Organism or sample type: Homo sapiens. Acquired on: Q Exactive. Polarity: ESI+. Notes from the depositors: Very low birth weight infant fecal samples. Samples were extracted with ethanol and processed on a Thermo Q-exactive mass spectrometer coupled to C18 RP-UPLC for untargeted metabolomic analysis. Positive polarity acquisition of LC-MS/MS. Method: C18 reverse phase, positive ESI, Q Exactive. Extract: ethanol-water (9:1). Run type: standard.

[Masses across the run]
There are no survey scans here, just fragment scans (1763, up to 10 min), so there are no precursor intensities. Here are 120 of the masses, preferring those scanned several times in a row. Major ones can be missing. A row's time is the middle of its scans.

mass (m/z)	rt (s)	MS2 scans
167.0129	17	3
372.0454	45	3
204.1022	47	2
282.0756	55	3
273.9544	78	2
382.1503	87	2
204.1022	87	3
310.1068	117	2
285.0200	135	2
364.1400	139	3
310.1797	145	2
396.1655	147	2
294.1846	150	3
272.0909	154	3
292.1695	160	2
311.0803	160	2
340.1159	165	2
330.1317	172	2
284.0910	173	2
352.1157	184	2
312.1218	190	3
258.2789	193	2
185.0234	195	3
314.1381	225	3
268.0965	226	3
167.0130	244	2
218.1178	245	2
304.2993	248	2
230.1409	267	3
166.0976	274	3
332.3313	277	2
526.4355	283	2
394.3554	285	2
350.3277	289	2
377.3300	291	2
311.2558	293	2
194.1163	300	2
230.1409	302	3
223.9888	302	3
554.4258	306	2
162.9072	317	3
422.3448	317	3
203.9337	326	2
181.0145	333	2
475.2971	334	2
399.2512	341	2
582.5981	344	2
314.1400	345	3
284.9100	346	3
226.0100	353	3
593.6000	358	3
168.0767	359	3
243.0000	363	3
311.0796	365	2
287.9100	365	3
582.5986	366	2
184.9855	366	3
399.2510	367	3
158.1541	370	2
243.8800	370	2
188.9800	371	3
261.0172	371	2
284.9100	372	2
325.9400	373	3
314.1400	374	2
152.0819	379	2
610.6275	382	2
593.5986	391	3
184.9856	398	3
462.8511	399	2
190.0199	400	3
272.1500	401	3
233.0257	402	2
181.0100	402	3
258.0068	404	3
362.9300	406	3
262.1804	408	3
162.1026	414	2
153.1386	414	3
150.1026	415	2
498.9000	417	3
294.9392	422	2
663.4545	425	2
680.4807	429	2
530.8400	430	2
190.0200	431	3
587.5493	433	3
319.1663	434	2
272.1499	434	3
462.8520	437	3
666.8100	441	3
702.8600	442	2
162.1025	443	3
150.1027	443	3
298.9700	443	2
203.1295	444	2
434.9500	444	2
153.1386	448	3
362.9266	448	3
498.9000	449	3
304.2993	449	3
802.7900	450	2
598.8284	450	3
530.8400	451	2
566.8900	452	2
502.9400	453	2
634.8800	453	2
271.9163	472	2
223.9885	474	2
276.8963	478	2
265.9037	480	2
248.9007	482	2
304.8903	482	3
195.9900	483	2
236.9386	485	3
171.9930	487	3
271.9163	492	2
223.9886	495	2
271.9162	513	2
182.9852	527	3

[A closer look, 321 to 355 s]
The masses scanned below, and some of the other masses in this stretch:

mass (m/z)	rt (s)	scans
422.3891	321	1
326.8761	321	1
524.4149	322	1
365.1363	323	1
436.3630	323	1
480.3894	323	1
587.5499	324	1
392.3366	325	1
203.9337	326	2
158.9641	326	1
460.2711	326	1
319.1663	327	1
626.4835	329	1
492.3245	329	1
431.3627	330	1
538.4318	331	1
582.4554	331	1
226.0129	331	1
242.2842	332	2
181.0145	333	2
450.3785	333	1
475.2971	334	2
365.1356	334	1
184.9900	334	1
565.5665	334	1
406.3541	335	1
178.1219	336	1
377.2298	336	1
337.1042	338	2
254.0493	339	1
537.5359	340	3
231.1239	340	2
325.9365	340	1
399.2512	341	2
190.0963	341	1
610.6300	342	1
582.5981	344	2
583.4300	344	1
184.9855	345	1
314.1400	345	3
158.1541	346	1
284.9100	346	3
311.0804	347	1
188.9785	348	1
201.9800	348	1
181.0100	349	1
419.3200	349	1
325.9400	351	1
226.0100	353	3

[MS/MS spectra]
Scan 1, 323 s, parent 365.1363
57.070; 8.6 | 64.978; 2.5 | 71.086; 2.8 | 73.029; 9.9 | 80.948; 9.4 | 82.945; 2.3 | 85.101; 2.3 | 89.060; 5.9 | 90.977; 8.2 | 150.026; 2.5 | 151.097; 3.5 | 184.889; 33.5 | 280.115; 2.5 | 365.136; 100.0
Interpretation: Ion formula probably C20H22NaO5+. Another ion of the same compound would help confirm this.

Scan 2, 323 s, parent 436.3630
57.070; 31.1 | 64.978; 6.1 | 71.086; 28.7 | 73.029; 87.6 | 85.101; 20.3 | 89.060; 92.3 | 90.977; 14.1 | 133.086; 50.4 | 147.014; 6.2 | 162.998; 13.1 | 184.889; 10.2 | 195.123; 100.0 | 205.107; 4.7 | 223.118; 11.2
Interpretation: Likely formula C23H46O6 ([M+NH4]+, ion C23H50NO6+). Confidence 0.89. Likely class: Carboxylic acids and derivatives.
Annotated peaks: 57.070 = C4H9+; 71.086 = C5H11+; 73.029 = C3H5O2+; 85.101 = C6H13+; 195.123 = C8H19O5+; 205.107 = C9H17O5+; 223.118 = C9H19O6+
Chance of each structure for C23H46O6 [M+NH4]+: CCCCCCCCCCCCCCOCCOCCOCCOCCOC=O (in silico) (21%); none of these (79%)

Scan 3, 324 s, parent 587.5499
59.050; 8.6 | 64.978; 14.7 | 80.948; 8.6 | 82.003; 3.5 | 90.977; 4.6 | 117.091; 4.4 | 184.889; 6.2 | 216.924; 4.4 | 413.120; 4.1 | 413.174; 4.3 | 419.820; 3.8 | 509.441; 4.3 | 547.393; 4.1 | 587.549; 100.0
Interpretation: Likely inorganic or metal-containing ion. This scan alone may not settle the call. Confidence 0.78.

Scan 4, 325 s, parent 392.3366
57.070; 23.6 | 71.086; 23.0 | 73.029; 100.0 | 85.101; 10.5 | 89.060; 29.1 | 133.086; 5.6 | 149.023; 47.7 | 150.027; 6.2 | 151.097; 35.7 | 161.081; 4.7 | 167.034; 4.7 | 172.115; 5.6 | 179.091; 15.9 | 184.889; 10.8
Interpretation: Likely formula C21H42O5 ([M+NH4]+, ion C21H46NO5+). Confidence 0.78.
Annotated peaks: 57.070 = C4H9+; 71.086 = C5H11+; 73.029 = C3H5O2+; 85.101 = C6H13+; 151.097 = C6H15O4+; 161.081 = C7H13O4+; 179.091 = C7H15O5+
Chance of each structure for C21H42O5 [M+NH4]+: CCCCCCCCCCCCCCOCCOCCOCCOC=O (in silico) (19%); none of these (81%)

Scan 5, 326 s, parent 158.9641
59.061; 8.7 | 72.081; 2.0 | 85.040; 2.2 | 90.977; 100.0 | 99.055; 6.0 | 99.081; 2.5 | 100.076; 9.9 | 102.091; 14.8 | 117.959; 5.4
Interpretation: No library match. No confident formula.

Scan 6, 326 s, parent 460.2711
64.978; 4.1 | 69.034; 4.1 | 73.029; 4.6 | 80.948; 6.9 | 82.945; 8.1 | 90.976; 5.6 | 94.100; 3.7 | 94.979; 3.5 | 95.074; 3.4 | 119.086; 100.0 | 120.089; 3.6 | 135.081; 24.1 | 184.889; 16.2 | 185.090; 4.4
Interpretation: Ion formula probably C26H38NO6+. This scan alone may not settle the call. Confidence 0.84.
Annotated peaks: 69.034 = C4H5O+; 73.029 = C3H5O2+; 119.086 = C9H11+; 135.081 = C9H11O+

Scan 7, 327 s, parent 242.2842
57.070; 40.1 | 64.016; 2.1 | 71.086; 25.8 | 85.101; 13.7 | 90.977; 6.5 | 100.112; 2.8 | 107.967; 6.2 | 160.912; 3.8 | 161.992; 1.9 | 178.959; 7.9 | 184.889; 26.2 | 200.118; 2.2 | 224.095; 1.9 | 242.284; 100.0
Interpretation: The ion is C16H36N+. Confidence 0.98. Likely class: Organonitrogen compounds. This scan alone may not settle the call.
Annotated peaks: 57.070 = C4H9+; 71.086 = C5H11+; 85.101 = C6H13+; 100.112 = C6H14N+; 242.284 = C16H36N+ (precursor)

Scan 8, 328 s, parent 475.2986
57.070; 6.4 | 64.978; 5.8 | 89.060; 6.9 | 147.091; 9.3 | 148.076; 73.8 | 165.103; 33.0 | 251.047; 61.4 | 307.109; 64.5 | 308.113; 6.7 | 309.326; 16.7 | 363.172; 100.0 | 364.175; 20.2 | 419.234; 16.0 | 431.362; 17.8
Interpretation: [M+H]+ of C28H43O4P; best candidate, uncertain: bis(2,4-ditert-butylphenyl) hydrogen phosphate, CC(C)(C)c1ccc(OP(=O)(O)Oc2ccc(C(C)(C)C)cc2C(C)(C)C)c(C(C)(C)C)c1. Confidence 0.51. Likely class: Organic phosphoric acids and derivatives.
Annotated peaks: 57.070 = C4H9+; 307.109 = C16H20O4P+; 363.172 = C20H28O4P+; 419.234 = C24H36O4P+ (C4H8 lost)
Chance of each structure for C28H43O4P [M+H]+: bis(2,4-ditert-butylphenyl) hydrogen phosphate, CC(C)(C)c1ccc(OP(=O)(O)Oc2ccc(C(C)(C)C)cc2C(C)(C)C)c(C(C)(C)C)c1 (51%); none of these (49%)

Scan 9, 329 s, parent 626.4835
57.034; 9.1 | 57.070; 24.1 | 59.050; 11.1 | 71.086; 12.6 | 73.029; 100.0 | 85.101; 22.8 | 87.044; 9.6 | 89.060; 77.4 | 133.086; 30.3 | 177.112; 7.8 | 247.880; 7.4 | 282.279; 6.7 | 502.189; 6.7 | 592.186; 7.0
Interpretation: Ion formula probably C32H68NO10+. Confidence 0.61.
Annotated peaks: 57.034 = C3H5O+; 57.070 = C4H9+; 59.050 = C3H7O+; 71.086 = C5H11+; 73.029 = C3H5O2+; 85.101 = C6H13+; 87.044 = C4H7O2+; 89.060 = C4H9O2+; 133.086 = C6H13O3+; 177.112 = C8H17O4+; 282.279 = C18H36NO+
Chance of each structure for C32H64O10 [M+NH4]+: CCCCCCCCCCCCCCCC(=O)OCCOCCOCCOCCOCCOCCOCCOCCO (8%); CCCCCCCCCCCCCOCCOCCOCCOCCOCCOCCOCCOCCC(=O)OCC (5%); none of these (87%)

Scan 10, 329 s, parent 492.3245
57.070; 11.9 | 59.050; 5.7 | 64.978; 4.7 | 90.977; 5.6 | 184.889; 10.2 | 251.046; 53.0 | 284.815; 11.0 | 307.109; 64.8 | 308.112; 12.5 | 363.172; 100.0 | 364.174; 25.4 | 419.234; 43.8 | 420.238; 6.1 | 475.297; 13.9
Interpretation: Comes out with scan 8, and the two masses fit one molecule, C28H43O4P, as [M+H]+ there and [M+NH4]+ here. [M+NH4]+ of C28H43O4P; best candidate, uncertain: bis(2,4-ditert-butylphenyl) hydrogen phosphate, CC(C)(C)c1ccc(OP(=O)(O)Oc2ccc(C(C)(C)C)cc2C(C)(C)C)c(C(C)(C)C)c1. Confidence 0.64. Likely class: Organic phosphoric acids and derivatives.
Annotated peaks: 57.070 = C4H9+; 59.050 = C3H7O+; 251.046 = C12H12O4P+; 307.109 = C16H20O4P+; 363.172 = C20H28O4P+; 419.234 = C24H36O4P+ (C4H11N lost); 475.297 = C28H44O4P+ (NH3 lost)
Chance of each structure for C28H43O4P [M+NH4]+: bis(2,4-ditert-butylphenyl) hydrogen phosphate, CC(C)(C)c1ccc(OP(=O)(O)Oc2ccc(C(C)(C)C)cc2C(C)(C)C)c(C(C)(C)C)c1 (64%); bis(2,6-ditert-butylphenyl) hydrogen phosphate, CC(C)(C)c1cccc(C(C)(C)C)c1OP(=O)(O)Oc1c(C(C)(C)C)cccc1C(C)(C)C (4%); bis(3,5-ditert-butylphenyl) hydrogen phosphate, CC(C)(C)c1cc(OP(=O)(O)Oc2cc(C(C)(C)C)cc(C(C)(C)C)c2)cc(C(C)(C)C)c1 (3%); none of these (29%)

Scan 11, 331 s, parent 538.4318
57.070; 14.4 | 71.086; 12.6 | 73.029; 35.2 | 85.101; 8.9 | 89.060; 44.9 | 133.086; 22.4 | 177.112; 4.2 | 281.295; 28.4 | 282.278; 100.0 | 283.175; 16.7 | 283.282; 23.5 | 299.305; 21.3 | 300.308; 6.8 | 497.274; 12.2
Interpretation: Ion formula probably C28H60NO8+. Confidence 0.82.
Annotated peaks: 57.070 = C4H9+; 71.086 = C5H11+; 73.029 = C3H5O2+; 85.101 = C6H13+; 282.278 = C18H36NO+; 283.175 = C12H27O7+

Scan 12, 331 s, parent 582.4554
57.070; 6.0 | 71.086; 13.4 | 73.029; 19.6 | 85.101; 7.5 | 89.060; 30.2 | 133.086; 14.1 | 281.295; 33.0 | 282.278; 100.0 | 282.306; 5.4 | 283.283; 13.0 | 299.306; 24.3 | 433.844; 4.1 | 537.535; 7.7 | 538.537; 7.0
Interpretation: Ion formula probably C30H64NO9+. This scan alone may not settle the call. Confidence 0.77.
Annotated peaks: 57.070 = C4H9+; 71.086 = C5H11+; 73.029 = C3H5O2+; 85.101 = C6H13+; 89.060 = C4H9O2+; 133.086 = C6H13O3+; 282.278 = C18H36NO+

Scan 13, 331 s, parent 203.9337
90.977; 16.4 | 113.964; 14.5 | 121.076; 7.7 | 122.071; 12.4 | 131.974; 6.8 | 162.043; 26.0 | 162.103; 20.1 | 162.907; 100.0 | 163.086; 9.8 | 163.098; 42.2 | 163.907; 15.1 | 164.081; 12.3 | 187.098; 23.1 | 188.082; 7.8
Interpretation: Likely inorganic or metal-containing ion. This scan alone may not settle the call. Confidence 0.78.

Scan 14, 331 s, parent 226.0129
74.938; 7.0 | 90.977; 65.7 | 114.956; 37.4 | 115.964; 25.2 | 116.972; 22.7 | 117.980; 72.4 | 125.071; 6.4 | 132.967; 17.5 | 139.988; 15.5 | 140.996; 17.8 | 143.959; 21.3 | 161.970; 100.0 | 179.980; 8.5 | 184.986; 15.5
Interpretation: Likely inorganic or metal-containing ion. Confidence 0.80.

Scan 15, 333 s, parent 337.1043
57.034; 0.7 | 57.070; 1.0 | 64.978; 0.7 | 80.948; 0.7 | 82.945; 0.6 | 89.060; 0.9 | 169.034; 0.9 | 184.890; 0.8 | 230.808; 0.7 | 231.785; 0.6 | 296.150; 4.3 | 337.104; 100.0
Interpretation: Ion formula probably C18H18NaO5+. This scan alone may not settle the call.

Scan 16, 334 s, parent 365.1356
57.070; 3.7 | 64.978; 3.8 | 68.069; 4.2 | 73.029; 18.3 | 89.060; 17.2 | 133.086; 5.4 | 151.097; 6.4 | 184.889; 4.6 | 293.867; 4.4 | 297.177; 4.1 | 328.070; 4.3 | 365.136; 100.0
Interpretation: [M+Na]+ of C20H22O5; best candidate, uncertain: Di(propylene glycol) dibenzoate, CC(COCC(C)OC(=O)c1ccccc1)OC(=O)c1ccccc1. Confidence 0.54. Likely class: Benzene and substituted derivatives. Another ion of the same compound would help confirm this.
Annotated peaks: 57.070 = C4H9+; 73.029 = C3H5O2+; 151.097 = C6H15O4+; 365.136 = C20H22NaO5+ (precursor)

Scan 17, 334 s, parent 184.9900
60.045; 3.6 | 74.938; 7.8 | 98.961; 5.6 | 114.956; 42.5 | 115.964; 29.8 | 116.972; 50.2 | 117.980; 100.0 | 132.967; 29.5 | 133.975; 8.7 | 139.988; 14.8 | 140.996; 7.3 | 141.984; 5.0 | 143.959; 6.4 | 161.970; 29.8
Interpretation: Likely inorganic or metal-containing ion. Confidence 0.80.

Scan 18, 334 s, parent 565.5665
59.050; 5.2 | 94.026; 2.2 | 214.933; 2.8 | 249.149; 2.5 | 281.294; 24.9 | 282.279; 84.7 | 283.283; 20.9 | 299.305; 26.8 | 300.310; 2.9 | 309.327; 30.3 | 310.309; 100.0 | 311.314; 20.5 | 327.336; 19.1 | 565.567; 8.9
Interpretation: Likely N-[2-(hexadecanoylamino)ethyl]octadecanamide, CCCCCCCCCCCCCCCCCC(=O)NCCNC(=O)CCCCCCCCCCCCCCC or a close isomer (C36H72N2O2, [M+H]+). Confidence 0.73. Likely class: Fatty Acyls.
Annotated peaks: 59.050 = C3H7O+; 281.294 = C18H37N2+; 282.279 = C18H36NO+; 299.305 = C18H39N2O+; 309.327 = C20H41N2+; 310.309 = C20H40NO+; 327.336 = C20H43N2O+; 565.567 = C36H73N2O2+ (precursor)

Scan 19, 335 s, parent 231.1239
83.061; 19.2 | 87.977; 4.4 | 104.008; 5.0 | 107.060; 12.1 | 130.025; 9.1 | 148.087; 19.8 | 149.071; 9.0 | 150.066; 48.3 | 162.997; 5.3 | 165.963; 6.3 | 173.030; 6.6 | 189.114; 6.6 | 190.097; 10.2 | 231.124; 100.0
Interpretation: Likely formula C12H14N4O ([M+H]+, ion C12H15N4O+). This scan alone may not settle the call. Confidence 0.88.
Annotated peaks: 83.061 = C4H7N2+; 107.060 = C6H7N2+; 148.087 = C8H10N3+ (C4H5NO lost); 149.071 = C8H9N2O+ (C4H6N2 lost); 150.066 = C7H8N3O+ (C5H7N lost); 189.114 = C10H13N4+ (C2H2O lost); 190.097 = C10H12N3O+ (C2H3N lost); 231.124 = C12H15N4O+ (precursor)

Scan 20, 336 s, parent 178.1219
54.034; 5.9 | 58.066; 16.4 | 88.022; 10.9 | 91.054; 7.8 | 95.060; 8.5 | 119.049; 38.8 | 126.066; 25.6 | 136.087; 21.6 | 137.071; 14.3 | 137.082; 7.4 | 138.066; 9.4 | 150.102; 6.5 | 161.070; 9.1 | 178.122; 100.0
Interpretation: Ion formula probably C11H16NO+.

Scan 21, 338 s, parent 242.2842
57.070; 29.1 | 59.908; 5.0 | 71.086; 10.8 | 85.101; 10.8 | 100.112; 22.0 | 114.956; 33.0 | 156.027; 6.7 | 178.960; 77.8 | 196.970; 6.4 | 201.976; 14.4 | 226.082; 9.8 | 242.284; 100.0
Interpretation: The ion is C16H36N+.

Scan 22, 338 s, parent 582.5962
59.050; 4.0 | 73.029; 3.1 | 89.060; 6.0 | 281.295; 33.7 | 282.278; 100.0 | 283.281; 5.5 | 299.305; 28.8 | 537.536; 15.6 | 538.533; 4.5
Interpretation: Likely formula C36H72N2O2 ([M+NH4]+, ion C36H76N3O2+). Confidence 0.82.
Annotated peaks: 59.050 = C3H7O+; 281.295 = C18H37N2+; 282.278 = C18H36NO+; 299.305 = C18H39N2O+; 537.536 = C34H69N2O2+ (C2H7N lost); 538.533 = C33H68N3O2+ (C3H8 lost)
Chance of each structure for C36H72N2O2 [M+NH4]+: N-[2-(hexadecanoylamino)ethyl]octadecanamide, CCCCCCCCCCCCCCCCCC(=O)NCCNC(=O)CCCCCCCCCCCCCCC (62%); none of these (38%)

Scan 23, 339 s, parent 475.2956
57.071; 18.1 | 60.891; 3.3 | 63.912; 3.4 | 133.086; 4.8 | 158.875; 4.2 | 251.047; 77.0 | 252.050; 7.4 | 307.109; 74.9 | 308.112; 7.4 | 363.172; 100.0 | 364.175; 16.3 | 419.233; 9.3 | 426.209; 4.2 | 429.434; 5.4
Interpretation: [M+H]+ of C28H43O4P; best candidate, uncertain: bis(2,4-ditert-butylphenyl) hydrogen phosphate, CC(C)(C)c1ccc(OP(=O)(O)Oc2ccc(C(C)(C)C)cc2C(C)(C)C)c(C(C)(C)C)c1. Confidence 0.57. Likely class: Organic phosphoric acids and derivatives.
Annotated peaks: 57.071 = C4H9+; 251.047 = C12H12O4P+; 307.109 = C16H20O4P+; 363.172 = C20H28O4P+; 419.233 = C24H36O4P+ (C4H8 lost)
Chance of each structure for C28H43O4P [M+H]+: bis(2,4-ditert-butylphenyl) hydrogen phosphate, CC(C)(C)c1ccc(OP(=O)(O)Oc2ccc(C(C)(C)C)cc2C(C)(C)C)c(C(C)(C)C)c1 (57%); none of these (43%)

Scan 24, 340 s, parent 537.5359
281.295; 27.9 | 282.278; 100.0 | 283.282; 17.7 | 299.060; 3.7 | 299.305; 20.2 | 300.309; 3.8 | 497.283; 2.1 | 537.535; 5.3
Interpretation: [M+H]+ of C34H68N2O2; a weak lead is N-[2-(hexadecanoylamino)ethyl]hexadecanamide, CCCCCCCCCCCCCCCC(=O)NCCNC(=O)CCCCCCCCCCCCCCC or something close to it. Confidence 0.68. Likely class: Fatty Acyls.
Annotated peaks: 281.295 = C18H37N2+; 282.278 = C18H36NO+; 299.305 = C18H39N2O+; 537.535 = C34H69N2O2+ (precursor)

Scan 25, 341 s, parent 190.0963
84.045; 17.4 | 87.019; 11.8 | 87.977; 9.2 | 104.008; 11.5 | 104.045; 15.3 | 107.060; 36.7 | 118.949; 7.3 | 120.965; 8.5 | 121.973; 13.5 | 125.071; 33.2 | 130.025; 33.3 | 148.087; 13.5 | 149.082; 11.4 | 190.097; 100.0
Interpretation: Ion formula probably C10H12N3O+. This scan alone may not settle the call.

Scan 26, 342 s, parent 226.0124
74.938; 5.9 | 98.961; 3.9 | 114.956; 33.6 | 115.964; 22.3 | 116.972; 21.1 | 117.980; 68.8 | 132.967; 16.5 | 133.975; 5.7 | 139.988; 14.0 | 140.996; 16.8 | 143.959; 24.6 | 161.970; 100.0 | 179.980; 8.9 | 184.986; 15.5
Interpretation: Likely inorganic or metal-containing ion. Confidence 0.80.

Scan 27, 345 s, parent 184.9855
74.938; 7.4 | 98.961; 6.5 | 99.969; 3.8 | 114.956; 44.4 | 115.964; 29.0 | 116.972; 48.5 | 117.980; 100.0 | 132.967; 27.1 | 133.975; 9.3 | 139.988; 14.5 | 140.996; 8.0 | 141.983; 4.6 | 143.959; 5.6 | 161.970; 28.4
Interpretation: Likely inorganic or metal-containing ion. Confidence 0.80.

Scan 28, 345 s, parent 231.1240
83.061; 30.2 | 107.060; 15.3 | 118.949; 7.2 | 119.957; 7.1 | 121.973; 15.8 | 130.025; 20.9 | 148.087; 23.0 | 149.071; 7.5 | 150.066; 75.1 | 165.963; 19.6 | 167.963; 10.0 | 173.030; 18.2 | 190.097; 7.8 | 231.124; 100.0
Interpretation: Likely formula C12H14N4O ([M+H]+, ion C12H15N4O+). This scan alone may not settle the call. Confidence 0.88.
Annotated peaks: 83.061 = C4H7N2+; 107.060 = C6H7N2+; 148.087 = C8H10N3+ (C4H5NO lost); 149.071 = C8H9N2O+ (C4H6N2 lost); 150.066 = C7H8N3O+ (C5H7N lost); 190.097 = C10H12N3O+ (C2H3N lost); 231.124 = C12H15N4O+ (precursor)

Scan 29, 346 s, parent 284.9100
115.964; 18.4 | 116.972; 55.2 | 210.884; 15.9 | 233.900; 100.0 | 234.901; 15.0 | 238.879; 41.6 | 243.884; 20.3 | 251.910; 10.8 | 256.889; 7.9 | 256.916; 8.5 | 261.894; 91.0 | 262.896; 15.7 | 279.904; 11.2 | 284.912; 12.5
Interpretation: Likely inorganic or metal-containing ion. Confidence 0.80.

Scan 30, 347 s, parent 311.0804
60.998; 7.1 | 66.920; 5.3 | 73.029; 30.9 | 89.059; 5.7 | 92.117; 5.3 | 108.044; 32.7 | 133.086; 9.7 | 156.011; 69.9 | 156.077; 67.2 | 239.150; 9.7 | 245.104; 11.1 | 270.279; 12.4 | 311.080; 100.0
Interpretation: Likely Sulfadimethoxine, COc1cc(NS(=O)(=O)c2ccc(N)cc2)nc(OC)n1 or a close isomer (C12H14N4O4S, [M+H]+). Confidence 0.86. Likely class: Benzene and substituted derivatives.
Annotated peaks: 73.029 = C3H5O2+; 89.059 = C4H9O2+; 108.044 = C6H6NO+; 156.011 = C6H6NO2S+; 156.077 = C6H10N3O2+; 245.104 = C12H13N4O2+ (H2O2S lost); 311.080 = C12H15N4O4S+ (precursor)
Chance of each structure for C12H14N4O4S [M+H]+: Sulfadimethoxine, COc1cc(NS(=O)(=O)c2ccc(N)cc2)nc(OC)n1 (30%); sulphamoprine, COc1cc(OC)nc(NS(=O)(=O)c2ccc(N)cc2)n1 (22%); Sulfadoxine, COc1ncnc(NS(=O)(=O)c2ccc(N)cc2)c1OC (7%); none of these (41%)

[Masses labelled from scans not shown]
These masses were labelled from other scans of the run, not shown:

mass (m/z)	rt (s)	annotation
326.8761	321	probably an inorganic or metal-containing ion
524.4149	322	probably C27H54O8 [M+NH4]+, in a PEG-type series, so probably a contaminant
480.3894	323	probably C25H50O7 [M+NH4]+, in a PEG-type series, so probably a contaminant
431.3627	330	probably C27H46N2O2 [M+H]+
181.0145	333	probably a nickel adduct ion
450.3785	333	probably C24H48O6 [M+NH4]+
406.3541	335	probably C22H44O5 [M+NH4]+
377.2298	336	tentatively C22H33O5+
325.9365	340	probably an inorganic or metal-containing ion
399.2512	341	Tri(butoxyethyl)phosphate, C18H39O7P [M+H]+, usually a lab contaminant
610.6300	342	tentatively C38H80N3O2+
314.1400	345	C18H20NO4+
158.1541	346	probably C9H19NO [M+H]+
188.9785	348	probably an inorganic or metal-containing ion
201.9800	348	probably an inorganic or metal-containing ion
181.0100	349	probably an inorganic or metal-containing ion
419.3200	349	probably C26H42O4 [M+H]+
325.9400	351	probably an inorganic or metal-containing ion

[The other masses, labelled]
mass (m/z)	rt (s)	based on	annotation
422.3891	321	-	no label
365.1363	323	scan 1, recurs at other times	tentatively C20H22NaO5+ (perhaps background, or a peak's tail)
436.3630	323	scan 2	probably C23H46O6 [M+NH4]+, in a PEG-type series, so probably a contaminant
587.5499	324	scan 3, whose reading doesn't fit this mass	no label
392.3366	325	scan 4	probably C21H42O5 [M+NH4]+, in a PEG-type series, so probably a contaminant
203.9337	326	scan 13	probably an inorganic or metal-containing ion
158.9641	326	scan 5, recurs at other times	no label (perhaps background, or a peak's tail)
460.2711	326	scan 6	tentatively C26H38NO6+
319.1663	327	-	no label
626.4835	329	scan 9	tentatively C32H68NO10+
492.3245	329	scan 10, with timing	probably [M+NH4]+ of the molecule that gives 475.2971 (C28H43O4P), usually a lab contaminant
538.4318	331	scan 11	tentatively C28H60NO8+
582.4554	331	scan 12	tentatively C30H64NO9+
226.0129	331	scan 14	probably an inorganic or metal-containing ion
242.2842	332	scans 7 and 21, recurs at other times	probably C16H36N+ (perhaps background, or a peak's tail)
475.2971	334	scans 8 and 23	tentatively bis(2,4-ditert-butylphenyl) hydrogen phosphate, C28H43O4P [M+H]+, usually a lab contaminant
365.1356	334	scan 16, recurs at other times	tentatively Di(propylene glycol) dibenzoate, C20H22O5 [M+Na]+, usually a lab contaminant (perhaps background, or a peak's tail)
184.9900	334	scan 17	probably an inorganic or metal-containing ion
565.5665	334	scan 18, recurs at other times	likely N-[2-(hexadecanoylamino)ethyl]octadecanamide or an isomer, C36H72N2O2 [M+H]+, usually a lab contaminant (perhaps background, or a peak's tail)
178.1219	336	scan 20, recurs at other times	tentatively C11H16NO+ (perhaps background, or a peak's tail)
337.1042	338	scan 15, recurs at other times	tentatively C18H18NaO5+ (perhaps background, or a peak's tail)
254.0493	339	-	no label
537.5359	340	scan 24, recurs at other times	tentatively N-[2-(hexadecanoylamino)ethyl]hexadecanamide or an isomer, C34H68N2O2 [M+H]+, usually a lab contaminant (perhaps background, or a peak's tail)
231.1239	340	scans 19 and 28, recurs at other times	probably C12H14N4O [M+H]+ (perhaps background, or a peak's tail)
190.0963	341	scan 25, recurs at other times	tentatively C10H12N3O+ (perhaps background, or a peak's tail)
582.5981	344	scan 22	probably C36H72N2O2 [M+NH4]+
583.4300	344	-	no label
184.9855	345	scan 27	probably an inorganic or metal-containing ion
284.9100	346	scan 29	probably an inorganic or metal-containing ion
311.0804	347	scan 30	likely Sulfadimethoxine or an isomer, C12H14N4O4S [M+H]+, often an added standard
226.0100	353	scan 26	probably an inorganic or metal-containing ion

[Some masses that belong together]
- At 334 s, 2 masses probably come from one molecule, tentatively bis(2,4-ditert-butylphenyl) hydrogen phosphate (C28H43O4P), usually a lab contaminant: 475.2971 [M+H]+ and 492.3245 [M+NH4]+.